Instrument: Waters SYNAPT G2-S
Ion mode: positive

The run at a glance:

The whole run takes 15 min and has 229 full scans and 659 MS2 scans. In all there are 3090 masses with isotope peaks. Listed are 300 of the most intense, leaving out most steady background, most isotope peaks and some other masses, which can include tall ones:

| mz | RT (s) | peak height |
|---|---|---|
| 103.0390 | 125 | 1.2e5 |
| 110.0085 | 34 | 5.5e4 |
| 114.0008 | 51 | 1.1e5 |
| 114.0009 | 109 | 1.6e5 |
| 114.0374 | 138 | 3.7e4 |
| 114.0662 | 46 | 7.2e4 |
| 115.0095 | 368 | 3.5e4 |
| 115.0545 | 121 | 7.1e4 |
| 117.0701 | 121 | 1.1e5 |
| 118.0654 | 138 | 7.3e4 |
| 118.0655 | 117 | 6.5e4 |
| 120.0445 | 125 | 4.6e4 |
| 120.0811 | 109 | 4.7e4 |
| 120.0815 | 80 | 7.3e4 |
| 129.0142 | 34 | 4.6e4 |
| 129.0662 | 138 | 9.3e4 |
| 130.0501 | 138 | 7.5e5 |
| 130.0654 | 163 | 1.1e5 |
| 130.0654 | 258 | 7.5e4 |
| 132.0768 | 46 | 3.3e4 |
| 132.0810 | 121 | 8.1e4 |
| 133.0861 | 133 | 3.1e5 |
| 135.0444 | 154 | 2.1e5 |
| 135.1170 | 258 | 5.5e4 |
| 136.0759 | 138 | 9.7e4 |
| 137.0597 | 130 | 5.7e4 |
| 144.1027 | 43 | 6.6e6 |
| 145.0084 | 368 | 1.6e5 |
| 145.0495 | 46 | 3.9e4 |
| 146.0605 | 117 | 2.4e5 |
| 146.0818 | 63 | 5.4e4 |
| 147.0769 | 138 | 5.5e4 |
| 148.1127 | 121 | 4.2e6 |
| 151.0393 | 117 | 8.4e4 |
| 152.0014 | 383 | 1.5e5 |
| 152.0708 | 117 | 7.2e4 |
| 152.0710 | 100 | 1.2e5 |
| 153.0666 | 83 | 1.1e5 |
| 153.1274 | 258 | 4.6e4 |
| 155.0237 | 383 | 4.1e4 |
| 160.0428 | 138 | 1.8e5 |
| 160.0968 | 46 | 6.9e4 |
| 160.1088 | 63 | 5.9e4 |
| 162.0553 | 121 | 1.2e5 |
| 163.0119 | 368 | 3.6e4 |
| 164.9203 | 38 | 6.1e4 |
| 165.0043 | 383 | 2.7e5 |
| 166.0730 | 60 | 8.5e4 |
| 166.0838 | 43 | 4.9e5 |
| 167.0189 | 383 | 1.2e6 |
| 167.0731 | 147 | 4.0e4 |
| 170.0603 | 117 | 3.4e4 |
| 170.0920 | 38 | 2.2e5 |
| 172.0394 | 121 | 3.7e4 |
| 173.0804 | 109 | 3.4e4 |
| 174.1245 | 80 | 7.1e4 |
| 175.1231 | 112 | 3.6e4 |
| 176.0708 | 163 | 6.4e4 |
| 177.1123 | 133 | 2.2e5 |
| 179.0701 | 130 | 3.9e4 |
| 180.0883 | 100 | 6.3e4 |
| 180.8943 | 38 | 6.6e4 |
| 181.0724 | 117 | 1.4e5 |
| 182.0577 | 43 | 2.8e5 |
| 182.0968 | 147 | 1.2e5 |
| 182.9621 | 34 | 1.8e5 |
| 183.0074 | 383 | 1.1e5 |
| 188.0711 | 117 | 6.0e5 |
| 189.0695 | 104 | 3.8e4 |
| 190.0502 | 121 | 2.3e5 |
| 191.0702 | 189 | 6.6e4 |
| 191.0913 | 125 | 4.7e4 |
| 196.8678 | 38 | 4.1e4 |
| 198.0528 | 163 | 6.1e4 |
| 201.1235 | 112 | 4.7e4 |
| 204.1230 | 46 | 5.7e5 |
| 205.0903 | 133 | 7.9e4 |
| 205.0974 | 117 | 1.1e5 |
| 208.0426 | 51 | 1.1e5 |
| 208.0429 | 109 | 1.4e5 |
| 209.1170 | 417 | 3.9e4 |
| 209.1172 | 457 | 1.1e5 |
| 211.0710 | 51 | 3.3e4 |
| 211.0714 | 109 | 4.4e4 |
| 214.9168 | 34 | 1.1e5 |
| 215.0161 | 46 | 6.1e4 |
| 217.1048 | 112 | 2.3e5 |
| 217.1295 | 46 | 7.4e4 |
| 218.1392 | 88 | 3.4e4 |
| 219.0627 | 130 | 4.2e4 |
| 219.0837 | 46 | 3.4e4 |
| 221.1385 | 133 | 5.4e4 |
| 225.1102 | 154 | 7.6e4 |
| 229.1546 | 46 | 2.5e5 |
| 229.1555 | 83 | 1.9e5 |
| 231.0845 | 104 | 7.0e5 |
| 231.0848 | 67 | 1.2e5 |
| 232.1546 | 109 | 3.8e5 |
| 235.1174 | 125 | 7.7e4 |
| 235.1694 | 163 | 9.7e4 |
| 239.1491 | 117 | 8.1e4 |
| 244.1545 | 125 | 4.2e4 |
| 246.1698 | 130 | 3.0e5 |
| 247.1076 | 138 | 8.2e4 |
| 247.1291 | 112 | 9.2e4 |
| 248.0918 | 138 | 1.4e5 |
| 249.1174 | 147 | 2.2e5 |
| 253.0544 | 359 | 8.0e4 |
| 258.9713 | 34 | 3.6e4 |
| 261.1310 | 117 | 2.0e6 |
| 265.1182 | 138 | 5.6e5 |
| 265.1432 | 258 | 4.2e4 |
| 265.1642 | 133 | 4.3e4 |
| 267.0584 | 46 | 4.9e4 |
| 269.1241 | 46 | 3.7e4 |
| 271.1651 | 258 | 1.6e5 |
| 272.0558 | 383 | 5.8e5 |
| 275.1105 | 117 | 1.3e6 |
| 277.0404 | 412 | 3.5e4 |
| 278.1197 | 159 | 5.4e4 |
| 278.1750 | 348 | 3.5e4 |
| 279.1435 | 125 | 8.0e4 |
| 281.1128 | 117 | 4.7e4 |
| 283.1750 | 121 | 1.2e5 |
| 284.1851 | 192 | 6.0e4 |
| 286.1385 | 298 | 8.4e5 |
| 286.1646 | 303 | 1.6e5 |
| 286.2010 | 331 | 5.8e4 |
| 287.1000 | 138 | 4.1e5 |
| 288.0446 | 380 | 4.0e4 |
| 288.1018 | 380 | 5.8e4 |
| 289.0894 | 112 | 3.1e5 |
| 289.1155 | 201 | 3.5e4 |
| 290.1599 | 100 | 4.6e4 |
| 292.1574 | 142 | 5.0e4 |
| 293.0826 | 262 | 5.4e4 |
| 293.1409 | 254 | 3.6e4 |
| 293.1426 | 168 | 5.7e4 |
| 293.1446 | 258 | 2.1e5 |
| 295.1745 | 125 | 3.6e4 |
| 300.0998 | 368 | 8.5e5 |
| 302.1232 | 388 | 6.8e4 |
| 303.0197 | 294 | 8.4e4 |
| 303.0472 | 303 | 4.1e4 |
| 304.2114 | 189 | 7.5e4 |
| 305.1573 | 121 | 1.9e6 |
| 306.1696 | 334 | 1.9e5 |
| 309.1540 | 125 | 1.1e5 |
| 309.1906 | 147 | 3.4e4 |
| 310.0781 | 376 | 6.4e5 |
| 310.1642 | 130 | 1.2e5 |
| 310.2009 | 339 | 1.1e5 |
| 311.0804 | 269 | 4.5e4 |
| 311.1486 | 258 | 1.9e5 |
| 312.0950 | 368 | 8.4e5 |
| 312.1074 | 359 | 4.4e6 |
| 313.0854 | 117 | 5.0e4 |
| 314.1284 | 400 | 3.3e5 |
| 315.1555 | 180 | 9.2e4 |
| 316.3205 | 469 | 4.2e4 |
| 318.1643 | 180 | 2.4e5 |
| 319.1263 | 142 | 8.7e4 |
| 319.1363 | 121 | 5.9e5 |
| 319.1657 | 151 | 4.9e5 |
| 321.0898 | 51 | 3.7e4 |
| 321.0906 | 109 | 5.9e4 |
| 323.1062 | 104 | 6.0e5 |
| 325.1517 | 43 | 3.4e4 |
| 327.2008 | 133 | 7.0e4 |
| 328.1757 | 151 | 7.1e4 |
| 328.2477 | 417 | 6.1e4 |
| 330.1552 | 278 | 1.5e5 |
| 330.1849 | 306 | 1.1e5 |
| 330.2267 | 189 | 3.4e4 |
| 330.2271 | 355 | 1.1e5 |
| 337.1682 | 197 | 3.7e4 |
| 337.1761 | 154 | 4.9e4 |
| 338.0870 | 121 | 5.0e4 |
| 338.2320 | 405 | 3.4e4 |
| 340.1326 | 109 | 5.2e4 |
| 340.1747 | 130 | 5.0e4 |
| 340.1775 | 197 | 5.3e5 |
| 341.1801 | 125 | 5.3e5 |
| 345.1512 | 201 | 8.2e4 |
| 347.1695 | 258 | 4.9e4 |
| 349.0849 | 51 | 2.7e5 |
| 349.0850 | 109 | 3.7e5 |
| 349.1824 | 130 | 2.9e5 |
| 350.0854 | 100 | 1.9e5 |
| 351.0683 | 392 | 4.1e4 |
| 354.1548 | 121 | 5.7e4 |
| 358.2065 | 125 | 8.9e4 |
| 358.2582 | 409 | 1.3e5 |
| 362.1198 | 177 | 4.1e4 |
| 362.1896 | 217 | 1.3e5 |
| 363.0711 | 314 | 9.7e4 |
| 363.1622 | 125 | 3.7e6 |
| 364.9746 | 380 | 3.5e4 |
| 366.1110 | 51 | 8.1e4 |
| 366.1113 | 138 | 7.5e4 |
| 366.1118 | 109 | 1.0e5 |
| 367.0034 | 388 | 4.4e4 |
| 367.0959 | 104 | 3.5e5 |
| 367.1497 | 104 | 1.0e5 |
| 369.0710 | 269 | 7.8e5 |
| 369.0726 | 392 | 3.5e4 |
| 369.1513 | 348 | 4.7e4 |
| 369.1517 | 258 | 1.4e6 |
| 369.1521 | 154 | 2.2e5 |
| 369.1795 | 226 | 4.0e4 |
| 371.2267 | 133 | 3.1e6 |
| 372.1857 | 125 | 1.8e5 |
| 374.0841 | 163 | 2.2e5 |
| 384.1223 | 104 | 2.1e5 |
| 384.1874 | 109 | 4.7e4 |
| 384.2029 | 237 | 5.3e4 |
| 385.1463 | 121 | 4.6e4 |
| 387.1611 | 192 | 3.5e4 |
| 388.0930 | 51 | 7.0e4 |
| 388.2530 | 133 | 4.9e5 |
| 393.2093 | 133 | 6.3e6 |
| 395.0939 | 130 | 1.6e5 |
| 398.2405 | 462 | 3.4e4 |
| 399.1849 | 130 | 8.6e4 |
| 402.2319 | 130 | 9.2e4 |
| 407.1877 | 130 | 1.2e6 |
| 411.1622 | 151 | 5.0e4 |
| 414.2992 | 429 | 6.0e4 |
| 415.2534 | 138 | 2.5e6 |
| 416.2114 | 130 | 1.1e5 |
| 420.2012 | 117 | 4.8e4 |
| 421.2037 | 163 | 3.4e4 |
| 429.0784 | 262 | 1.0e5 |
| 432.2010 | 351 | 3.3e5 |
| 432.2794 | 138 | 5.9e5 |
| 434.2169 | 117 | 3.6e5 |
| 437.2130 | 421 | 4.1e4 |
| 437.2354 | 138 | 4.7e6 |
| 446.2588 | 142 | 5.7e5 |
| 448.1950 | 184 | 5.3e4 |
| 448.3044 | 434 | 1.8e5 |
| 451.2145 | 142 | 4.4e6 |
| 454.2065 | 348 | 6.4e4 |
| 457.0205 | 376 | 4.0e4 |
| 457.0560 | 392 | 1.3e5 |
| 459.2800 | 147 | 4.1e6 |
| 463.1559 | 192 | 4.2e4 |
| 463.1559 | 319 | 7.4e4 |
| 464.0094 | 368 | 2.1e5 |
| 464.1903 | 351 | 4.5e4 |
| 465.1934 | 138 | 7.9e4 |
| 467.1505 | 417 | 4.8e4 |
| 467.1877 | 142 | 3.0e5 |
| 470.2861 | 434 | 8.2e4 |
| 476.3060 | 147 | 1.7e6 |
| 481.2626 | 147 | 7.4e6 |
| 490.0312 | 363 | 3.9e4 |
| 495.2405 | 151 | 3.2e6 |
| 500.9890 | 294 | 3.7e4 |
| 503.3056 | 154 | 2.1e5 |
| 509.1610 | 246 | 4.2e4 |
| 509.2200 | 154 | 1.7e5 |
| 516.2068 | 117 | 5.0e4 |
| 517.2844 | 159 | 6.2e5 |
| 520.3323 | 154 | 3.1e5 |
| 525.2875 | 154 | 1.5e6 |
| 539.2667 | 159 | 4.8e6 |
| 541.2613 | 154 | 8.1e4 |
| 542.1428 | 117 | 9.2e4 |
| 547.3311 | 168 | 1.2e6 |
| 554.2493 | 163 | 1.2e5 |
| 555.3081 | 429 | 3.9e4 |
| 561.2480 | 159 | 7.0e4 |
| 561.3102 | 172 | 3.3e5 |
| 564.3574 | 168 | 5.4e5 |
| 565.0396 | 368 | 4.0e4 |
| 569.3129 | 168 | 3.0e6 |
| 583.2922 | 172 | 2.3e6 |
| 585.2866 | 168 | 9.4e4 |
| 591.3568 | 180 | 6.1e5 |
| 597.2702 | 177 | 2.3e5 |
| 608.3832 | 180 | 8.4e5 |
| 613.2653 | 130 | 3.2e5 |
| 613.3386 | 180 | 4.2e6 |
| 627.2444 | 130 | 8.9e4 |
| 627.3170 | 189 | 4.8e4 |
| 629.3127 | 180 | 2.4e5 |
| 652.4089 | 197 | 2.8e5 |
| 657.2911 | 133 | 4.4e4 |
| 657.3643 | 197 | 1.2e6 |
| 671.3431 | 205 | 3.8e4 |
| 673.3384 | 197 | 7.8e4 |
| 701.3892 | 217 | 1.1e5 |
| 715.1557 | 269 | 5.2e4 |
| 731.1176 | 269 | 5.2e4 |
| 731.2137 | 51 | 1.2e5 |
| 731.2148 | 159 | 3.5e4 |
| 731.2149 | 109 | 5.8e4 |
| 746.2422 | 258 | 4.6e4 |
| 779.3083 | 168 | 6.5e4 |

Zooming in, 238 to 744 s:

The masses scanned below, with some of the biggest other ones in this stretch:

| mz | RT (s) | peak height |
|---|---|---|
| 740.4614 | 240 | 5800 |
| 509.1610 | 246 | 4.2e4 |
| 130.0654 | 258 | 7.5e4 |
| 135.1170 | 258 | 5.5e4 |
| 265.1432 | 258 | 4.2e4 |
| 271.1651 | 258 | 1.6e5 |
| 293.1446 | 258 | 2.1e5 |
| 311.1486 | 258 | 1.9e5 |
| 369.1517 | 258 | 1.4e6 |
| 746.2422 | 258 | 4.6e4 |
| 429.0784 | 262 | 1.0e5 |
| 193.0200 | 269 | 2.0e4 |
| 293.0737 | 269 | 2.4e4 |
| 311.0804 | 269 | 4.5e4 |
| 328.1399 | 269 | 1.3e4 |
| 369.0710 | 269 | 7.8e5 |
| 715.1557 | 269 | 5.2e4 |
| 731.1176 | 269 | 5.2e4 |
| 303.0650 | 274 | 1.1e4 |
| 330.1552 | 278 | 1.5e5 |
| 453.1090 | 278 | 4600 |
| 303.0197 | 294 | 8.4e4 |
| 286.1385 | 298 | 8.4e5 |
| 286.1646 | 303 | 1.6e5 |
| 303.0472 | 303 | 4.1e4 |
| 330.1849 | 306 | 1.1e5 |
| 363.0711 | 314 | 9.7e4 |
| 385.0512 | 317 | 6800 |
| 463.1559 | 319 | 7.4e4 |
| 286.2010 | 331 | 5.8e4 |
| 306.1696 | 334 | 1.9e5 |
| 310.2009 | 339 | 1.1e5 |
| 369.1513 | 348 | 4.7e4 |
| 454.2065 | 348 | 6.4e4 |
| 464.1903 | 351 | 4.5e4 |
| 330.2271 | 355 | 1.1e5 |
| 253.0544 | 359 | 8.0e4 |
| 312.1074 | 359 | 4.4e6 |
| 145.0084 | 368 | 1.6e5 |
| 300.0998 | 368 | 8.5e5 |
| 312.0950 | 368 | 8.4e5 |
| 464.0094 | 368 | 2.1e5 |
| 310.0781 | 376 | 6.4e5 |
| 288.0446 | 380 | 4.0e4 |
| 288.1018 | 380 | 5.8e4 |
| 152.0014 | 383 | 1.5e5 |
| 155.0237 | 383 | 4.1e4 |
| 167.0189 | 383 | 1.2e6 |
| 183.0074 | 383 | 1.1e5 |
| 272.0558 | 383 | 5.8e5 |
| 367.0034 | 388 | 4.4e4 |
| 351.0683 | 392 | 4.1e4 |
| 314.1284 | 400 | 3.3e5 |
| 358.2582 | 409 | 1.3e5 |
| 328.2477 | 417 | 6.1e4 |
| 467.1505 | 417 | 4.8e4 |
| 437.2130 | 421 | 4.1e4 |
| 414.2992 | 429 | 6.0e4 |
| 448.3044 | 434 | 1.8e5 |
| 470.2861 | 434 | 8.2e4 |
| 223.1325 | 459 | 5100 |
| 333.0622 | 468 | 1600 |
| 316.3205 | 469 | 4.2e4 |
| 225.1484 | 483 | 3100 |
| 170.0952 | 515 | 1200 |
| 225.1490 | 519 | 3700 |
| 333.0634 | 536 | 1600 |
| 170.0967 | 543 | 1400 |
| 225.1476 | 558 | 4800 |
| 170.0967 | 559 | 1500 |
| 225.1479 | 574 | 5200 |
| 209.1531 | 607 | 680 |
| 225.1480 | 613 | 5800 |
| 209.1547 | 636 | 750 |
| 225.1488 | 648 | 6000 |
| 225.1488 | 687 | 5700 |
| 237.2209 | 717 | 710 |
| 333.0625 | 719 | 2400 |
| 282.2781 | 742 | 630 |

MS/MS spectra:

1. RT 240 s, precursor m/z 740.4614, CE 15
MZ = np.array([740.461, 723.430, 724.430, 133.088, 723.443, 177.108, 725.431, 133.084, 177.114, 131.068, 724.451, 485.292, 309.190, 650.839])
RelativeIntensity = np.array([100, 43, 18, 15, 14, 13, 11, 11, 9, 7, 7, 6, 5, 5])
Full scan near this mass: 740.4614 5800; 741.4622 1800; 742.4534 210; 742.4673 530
Ion formula probably C32H70NO17+. The call may need more than this one scan.

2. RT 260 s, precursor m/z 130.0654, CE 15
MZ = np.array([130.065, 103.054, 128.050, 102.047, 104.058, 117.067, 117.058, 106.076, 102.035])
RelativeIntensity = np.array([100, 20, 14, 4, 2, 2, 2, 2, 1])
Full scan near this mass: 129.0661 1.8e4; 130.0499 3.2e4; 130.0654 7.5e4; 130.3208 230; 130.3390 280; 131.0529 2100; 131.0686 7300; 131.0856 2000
Ion formula C9H8N+; adduct and structure open.
Peak assignments: 102.035 C7H4N+; 103.054 C8H7+; 130.065 C9H8N+ (precursor)

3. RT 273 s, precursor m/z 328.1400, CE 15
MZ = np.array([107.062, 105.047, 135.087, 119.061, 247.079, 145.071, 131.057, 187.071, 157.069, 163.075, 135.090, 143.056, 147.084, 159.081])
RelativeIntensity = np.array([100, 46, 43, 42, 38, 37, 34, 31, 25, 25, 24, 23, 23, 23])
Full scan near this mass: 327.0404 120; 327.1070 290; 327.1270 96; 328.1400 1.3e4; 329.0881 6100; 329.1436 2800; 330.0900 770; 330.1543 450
No annotation.

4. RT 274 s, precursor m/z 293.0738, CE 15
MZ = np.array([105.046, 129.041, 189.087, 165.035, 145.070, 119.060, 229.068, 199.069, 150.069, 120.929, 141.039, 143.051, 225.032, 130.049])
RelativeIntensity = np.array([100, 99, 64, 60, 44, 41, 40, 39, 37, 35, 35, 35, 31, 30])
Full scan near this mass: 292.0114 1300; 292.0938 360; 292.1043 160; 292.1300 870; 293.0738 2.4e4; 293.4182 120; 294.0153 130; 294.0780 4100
Unassigned.

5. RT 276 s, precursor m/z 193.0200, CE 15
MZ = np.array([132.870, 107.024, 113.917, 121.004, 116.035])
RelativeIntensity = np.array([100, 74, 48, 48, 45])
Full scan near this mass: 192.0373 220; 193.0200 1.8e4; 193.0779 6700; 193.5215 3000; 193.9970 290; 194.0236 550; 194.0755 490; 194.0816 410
Reads as multiply charged ion. This ion alone may not settle the call.

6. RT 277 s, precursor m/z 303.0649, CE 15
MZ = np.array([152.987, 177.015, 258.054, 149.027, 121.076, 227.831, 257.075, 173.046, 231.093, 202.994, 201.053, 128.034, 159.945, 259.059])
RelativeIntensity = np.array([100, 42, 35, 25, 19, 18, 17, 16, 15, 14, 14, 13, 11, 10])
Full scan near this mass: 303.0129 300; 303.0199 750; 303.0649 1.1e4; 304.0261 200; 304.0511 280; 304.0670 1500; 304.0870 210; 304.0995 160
Ranked ion formulas (unconfirmed): C11H15N2O6S+ 0.23.

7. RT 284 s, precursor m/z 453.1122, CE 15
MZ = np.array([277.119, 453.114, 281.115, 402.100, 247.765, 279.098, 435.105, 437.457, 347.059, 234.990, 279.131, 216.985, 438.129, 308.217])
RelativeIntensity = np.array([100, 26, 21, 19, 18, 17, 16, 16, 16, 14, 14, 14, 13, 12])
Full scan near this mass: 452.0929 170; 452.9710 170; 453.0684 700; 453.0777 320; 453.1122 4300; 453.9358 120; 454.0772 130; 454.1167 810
Losses from the precursor: H2O to 435.105. Ranked ion formulas (unconfirmed): C20H22FN2O7S+ 0.20.

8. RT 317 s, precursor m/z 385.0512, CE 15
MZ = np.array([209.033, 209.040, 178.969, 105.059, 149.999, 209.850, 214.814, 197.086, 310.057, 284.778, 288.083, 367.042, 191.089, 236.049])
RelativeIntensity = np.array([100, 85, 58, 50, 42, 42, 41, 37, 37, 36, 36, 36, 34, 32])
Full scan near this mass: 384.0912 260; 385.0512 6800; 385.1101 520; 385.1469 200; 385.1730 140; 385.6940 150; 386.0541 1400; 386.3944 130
Losses from the precursor: H2O to 367.042.

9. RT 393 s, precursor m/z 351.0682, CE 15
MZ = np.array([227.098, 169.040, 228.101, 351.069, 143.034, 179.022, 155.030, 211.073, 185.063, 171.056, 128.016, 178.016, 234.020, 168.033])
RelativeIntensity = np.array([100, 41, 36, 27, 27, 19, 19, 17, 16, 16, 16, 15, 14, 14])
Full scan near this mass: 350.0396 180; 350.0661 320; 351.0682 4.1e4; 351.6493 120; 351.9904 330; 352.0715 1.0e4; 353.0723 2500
Ranked ion formulas (unconfirmed): C12H19N2O6S2+ 0.13.

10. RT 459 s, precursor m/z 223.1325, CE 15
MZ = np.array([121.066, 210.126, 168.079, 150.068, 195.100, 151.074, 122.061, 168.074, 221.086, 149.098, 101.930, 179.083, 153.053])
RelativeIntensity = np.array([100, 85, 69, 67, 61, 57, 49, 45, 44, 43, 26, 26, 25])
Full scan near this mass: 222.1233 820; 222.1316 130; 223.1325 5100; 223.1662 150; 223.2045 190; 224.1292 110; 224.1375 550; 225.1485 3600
Ion formula probably C13H19O3+.
Peak assignments: 121.066 C8H9O+; 151.074 C9H11O2+

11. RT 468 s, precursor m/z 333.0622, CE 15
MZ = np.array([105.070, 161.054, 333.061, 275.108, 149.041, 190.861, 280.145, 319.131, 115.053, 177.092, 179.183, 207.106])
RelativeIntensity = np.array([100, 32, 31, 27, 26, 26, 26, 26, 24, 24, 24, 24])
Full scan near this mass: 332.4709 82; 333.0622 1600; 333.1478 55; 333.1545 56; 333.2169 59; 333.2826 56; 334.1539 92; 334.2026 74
Ion formula C12H14N4NaO4S+; adduct and structure open. This ion alone may not settle the call.

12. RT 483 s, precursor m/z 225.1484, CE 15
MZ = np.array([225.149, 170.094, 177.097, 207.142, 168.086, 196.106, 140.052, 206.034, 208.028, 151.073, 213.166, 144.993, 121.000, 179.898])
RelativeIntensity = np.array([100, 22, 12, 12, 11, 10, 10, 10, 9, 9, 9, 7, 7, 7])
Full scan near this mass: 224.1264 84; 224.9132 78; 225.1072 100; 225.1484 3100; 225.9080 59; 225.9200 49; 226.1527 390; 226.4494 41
Ion formula probably C13H21O3+.

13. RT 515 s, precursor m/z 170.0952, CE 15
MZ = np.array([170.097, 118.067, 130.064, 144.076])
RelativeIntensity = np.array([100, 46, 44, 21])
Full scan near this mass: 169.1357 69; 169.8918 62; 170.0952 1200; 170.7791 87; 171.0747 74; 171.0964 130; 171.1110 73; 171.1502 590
Ion formula C12H12N+; adduct and structure open. A better scan would help confirm this.

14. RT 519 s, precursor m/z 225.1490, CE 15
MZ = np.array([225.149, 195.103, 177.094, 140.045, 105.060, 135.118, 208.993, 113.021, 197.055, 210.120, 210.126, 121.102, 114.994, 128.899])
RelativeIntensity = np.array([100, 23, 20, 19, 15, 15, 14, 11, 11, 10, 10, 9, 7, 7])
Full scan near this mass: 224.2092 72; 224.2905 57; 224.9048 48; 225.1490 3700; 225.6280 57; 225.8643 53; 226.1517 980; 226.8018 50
Ion formula probably C13H21O3+. A better scan would help confirm this.

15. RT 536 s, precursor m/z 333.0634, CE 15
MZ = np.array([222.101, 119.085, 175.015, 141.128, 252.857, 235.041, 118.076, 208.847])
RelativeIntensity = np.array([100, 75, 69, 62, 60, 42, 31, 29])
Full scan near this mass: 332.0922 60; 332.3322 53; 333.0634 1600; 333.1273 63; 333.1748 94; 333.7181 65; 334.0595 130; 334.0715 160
Tentatively Sulfadimethoxine, COc1cc(NS(=O)(=O)c2ccc(N)cc2)nc(OC)n1 (C12H14N4O4S, [M+Na]+). Class: Benzene and substituted derivatives. This ion alone may not settle the call.
Peak assignments: 119.085 C9H11+

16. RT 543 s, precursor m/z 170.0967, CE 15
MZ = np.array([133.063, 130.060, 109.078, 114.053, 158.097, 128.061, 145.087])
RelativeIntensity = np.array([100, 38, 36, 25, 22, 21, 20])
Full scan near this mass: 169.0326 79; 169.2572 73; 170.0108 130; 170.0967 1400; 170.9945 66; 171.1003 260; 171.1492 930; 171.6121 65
Ion formula probably C12H12N+. A better scan would help confirm this. Much of the strong signal is not assigned to this ion.

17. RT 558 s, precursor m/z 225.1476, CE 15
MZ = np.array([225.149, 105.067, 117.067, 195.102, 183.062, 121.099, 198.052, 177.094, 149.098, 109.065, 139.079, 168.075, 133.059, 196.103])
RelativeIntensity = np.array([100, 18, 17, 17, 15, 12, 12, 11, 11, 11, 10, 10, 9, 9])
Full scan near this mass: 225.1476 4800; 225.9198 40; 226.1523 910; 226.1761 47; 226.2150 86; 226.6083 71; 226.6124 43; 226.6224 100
Ion formula probably C13H21O3+. A better scan would help confirm this.

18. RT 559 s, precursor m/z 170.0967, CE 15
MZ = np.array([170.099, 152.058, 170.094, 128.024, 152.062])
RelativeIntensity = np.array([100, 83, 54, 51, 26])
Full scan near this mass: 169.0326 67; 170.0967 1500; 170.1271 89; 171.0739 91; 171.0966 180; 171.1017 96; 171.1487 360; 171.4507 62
Ion formula C12H12N+; adduct and structure open. A better scan would help confirm this.

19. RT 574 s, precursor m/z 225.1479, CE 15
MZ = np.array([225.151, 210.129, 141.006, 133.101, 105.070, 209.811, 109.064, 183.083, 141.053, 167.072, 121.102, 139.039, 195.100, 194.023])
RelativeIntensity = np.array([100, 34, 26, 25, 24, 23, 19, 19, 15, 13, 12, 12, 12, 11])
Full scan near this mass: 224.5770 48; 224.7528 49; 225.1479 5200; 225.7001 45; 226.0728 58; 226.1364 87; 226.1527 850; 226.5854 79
Ion formula probably C13H21O3+. A better scan would help confirm this.

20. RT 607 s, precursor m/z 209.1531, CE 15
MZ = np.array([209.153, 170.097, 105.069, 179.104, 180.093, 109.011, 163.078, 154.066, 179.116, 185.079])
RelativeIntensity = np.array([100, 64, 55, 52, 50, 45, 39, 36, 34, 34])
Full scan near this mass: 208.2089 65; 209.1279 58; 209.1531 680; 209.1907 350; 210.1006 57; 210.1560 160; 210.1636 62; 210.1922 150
Ion formula probably C13H21O2+. A better scan would help confirm this. Much of the strong signal is not assigned to this ion. The spectrum may be mixed.

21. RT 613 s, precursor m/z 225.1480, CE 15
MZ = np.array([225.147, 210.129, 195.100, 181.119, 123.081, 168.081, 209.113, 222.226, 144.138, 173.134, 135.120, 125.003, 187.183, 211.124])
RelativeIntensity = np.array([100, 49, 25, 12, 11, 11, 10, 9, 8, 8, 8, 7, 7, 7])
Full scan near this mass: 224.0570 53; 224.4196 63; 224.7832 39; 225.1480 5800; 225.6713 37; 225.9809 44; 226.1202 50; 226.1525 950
Ion formula probably C13H21O3+. A better scan would help confirm this.

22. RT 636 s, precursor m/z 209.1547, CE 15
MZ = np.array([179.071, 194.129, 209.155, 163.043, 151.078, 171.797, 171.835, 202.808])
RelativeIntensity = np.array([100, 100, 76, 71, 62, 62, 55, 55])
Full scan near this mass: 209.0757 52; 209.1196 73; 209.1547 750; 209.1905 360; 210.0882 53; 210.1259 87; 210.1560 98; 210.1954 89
Ion formula probably C13H21O2+. A better scan would help confirm this. Much of the strong signal is not assigned to this ion. The spectrum may be mixed.

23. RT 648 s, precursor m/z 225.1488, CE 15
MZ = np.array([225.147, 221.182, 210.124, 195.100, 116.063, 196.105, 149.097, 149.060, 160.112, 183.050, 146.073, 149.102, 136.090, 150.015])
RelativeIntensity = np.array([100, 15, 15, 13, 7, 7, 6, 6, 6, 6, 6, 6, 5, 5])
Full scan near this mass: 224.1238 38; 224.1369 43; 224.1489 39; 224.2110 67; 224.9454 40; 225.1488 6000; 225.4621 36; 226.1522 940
Ion formula probably C13H21O3+. A better scan would help confirm this.

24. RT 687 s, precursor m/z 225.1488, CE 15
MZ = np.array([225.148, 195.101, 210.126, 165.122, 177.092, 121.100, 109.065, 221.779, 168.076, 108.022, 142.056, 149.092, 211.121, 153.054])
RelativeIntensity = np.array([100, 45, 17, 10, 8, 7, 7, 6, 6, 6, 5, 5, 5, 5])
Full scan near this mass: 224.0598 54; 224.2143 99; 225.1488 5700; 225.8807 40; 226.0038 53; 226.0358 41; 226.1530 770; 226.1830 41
Ion formula C13H21O3+; adduct and structure open. A better scan would help confirm this.
Structure candidates for C13H20O3 [M+H]+, most likely first: Methyl jasmonate, CCC=CCC1C(=O)CCC1CC(=O)OC, p=13%; butyl 2-formylbicyclo[2.2.1]heptane-2-carboxylate, CCCCOC(=O)C1(C=O)CC2CCC1C2, p=3%; other, p=84%
Peak assignments: 109.065 C7H9O+; 121.100 C9H13+; 153.054 C8H9O3+; 177.092 C11H13O2+; 195.101 C11H15O3+; 225.148 C13H21O3+ (precursor)

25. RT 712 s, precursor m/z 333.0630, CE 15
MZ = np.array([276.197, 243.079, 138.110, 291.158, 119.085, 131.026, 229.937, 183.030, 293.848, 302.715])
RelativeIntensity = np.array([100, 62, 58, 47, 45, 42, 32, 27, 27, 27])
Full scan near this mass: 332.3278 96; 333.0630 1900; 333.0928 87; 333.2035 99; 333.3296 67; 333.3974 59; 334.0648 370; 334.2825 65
Ion formula C12H14N4NaO4S+; adduct and structure open. This ion alone may not settle the call.

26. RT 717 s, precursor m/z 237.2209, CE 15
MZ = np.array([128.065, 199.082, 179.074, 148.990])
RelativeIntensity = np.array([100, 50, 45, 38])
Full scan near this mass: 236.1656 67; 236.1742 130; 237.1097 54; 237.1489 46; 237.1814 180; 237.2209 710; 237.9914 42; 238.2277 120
Ion formula probably C16H29O+. Much of the strong signal is not assigned to this ion. The spectrum may be mixed.

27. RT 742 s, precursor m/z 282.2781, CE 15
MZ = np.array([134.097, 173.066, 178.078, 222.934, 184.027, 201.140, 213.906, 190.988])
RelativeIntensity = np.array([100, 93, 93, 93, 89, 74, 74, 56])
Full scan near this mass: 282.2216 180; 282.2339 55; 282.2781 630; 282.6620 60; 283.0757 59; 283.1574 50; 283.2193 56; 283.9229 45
Ion formula probably C18H36NO+. Much of the strong signal is not assigned to this ion. The spectrum may be mixed.

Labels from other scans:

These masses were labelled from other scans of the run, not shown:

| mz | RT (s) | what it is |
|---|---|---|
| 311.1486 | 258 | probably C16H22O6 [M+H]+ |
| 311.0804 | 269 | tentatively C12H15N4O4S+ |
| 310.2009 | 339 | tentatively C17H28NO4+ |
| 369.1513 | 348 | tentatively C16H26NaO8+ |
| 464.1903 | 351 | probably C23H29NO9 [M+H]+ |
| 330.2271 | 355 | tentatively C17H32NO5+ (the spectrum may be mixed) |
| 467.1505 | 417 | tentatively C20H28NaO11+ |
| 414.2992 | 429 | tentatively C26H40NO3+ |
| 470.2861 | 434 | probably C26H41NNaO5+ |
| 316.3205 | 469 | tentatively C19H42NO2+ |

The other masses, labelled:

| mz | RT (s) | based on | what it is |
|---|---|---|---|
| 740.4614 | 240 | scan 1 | tentatively C32H70NO17+ |
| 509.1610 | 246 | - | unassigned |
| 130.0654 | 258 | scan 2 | C9H8N+ |
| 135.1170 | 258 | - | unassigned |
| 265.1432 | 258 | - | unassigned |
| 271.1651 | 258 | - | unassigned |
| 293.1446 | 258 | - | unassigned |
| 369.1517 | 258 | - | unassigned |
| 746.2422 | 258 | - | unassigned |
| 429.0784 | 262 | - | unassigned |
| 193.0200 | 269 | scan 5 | probably a multiply charged ion |
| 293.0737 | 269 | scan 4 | unassigned |
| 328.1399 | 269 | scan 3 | unassigned |
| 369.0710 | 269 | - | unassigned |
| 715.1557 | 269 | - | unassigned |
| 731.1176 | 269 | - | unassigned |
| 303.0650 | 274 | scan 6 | unassigned |
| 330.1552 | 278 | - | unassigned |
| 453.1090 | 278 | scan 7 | unassigned |
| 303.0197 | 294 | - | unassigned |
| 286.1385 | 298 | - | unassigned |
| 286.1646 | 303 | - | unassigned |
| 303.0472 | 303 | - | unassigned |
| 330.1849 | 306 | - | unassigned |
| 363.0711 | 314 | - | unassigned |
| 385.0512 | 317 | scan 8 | unassigned |
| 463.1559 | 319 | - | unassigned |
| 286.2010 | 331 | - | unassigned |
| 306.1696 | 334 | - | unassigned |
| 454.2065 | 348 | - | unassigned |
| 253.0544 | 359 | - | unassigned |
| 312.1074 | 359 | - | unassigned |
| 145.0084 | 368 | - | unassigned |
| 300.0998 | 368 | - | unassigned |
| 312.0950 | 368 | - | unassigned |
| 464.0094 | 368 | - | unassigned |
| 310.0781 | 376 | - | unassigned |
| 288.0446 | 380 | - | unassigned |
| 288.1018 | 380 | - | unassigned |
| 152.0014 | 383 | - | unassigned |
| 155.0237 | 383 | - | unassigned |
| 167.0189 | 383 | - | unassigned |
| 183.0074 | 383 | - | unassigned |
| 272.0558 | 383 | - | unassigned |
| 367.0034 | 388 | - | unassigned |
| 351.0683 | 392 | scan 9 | unassigned |
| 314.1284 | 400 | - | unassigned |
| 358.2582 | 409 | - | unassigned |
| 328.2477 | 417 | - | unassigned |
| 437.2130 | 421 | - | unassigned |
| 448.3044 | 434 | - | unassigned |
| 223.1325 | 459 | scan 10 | tentatively C13H19O3+ |
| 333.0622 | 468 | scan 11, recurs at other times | probably C12H14N4NaO4S+ (perhaps background, or a peak's tail) |
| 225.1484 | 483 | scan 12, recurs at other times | tentatively C13H21O3+ (perhaps background, or a peak's tail) |
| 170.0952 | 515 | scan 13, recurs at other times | probably C12H12N+ (perhaps background, or a peak's tail) |
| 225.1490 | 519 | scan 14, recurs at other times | tentatively C13H21O3+ (perhaps background, or a peak's tail) |
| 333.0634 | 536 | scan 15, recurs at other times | tentatively Sulfadimethoxine, C12H14N4O4S [M+Na]+, often an added standard (perhaps background, or a peak's tail) |
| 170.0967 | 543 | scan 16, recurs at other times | tentatively C12H12N+ (the spectrum may be mixed) (perhaps background, or a peak's tail) |
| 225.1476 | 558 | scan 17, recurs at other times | tentatively C13H21O3+ (perhaps background, or a peak's tail) |
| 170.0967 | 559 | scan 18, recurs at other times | probably C12H12N+ (perhaps background, or a peak's tail) |
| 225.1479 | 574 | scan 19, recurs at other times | tentatively C13H21O3+ (perhaps background, or a peak's tail) |
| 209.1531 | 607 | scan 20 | tentatively C13H21O2+ (the spectrum may be mixed) |
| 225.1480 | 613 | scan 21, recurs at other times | tentatively C13H21O3+ (perhaps background, or a peak's tail) |
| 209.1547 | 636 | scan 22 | tentatively C13H21O2+ (the spectrum may be mixed) |
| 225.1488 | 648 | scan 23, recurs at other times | tentatively C13H21O3+ (perhaps background, or a peak's tail) |
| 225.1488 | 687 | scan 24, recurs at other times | probably C13H21O3+ (perhaps background, or a peak's tail) |
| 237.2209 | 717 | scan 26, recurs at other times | tentatively C16H29O+ (the spectrum may be mixed) (perhaps background, or a peak's tail) |
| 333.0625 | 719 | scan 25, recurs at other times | probably C12H14N4NaO4S+ (perhaps background, or a peak's tail) |
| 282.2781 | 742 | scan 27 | tentatively C18H36NO+ (the spectrum may be mixed) |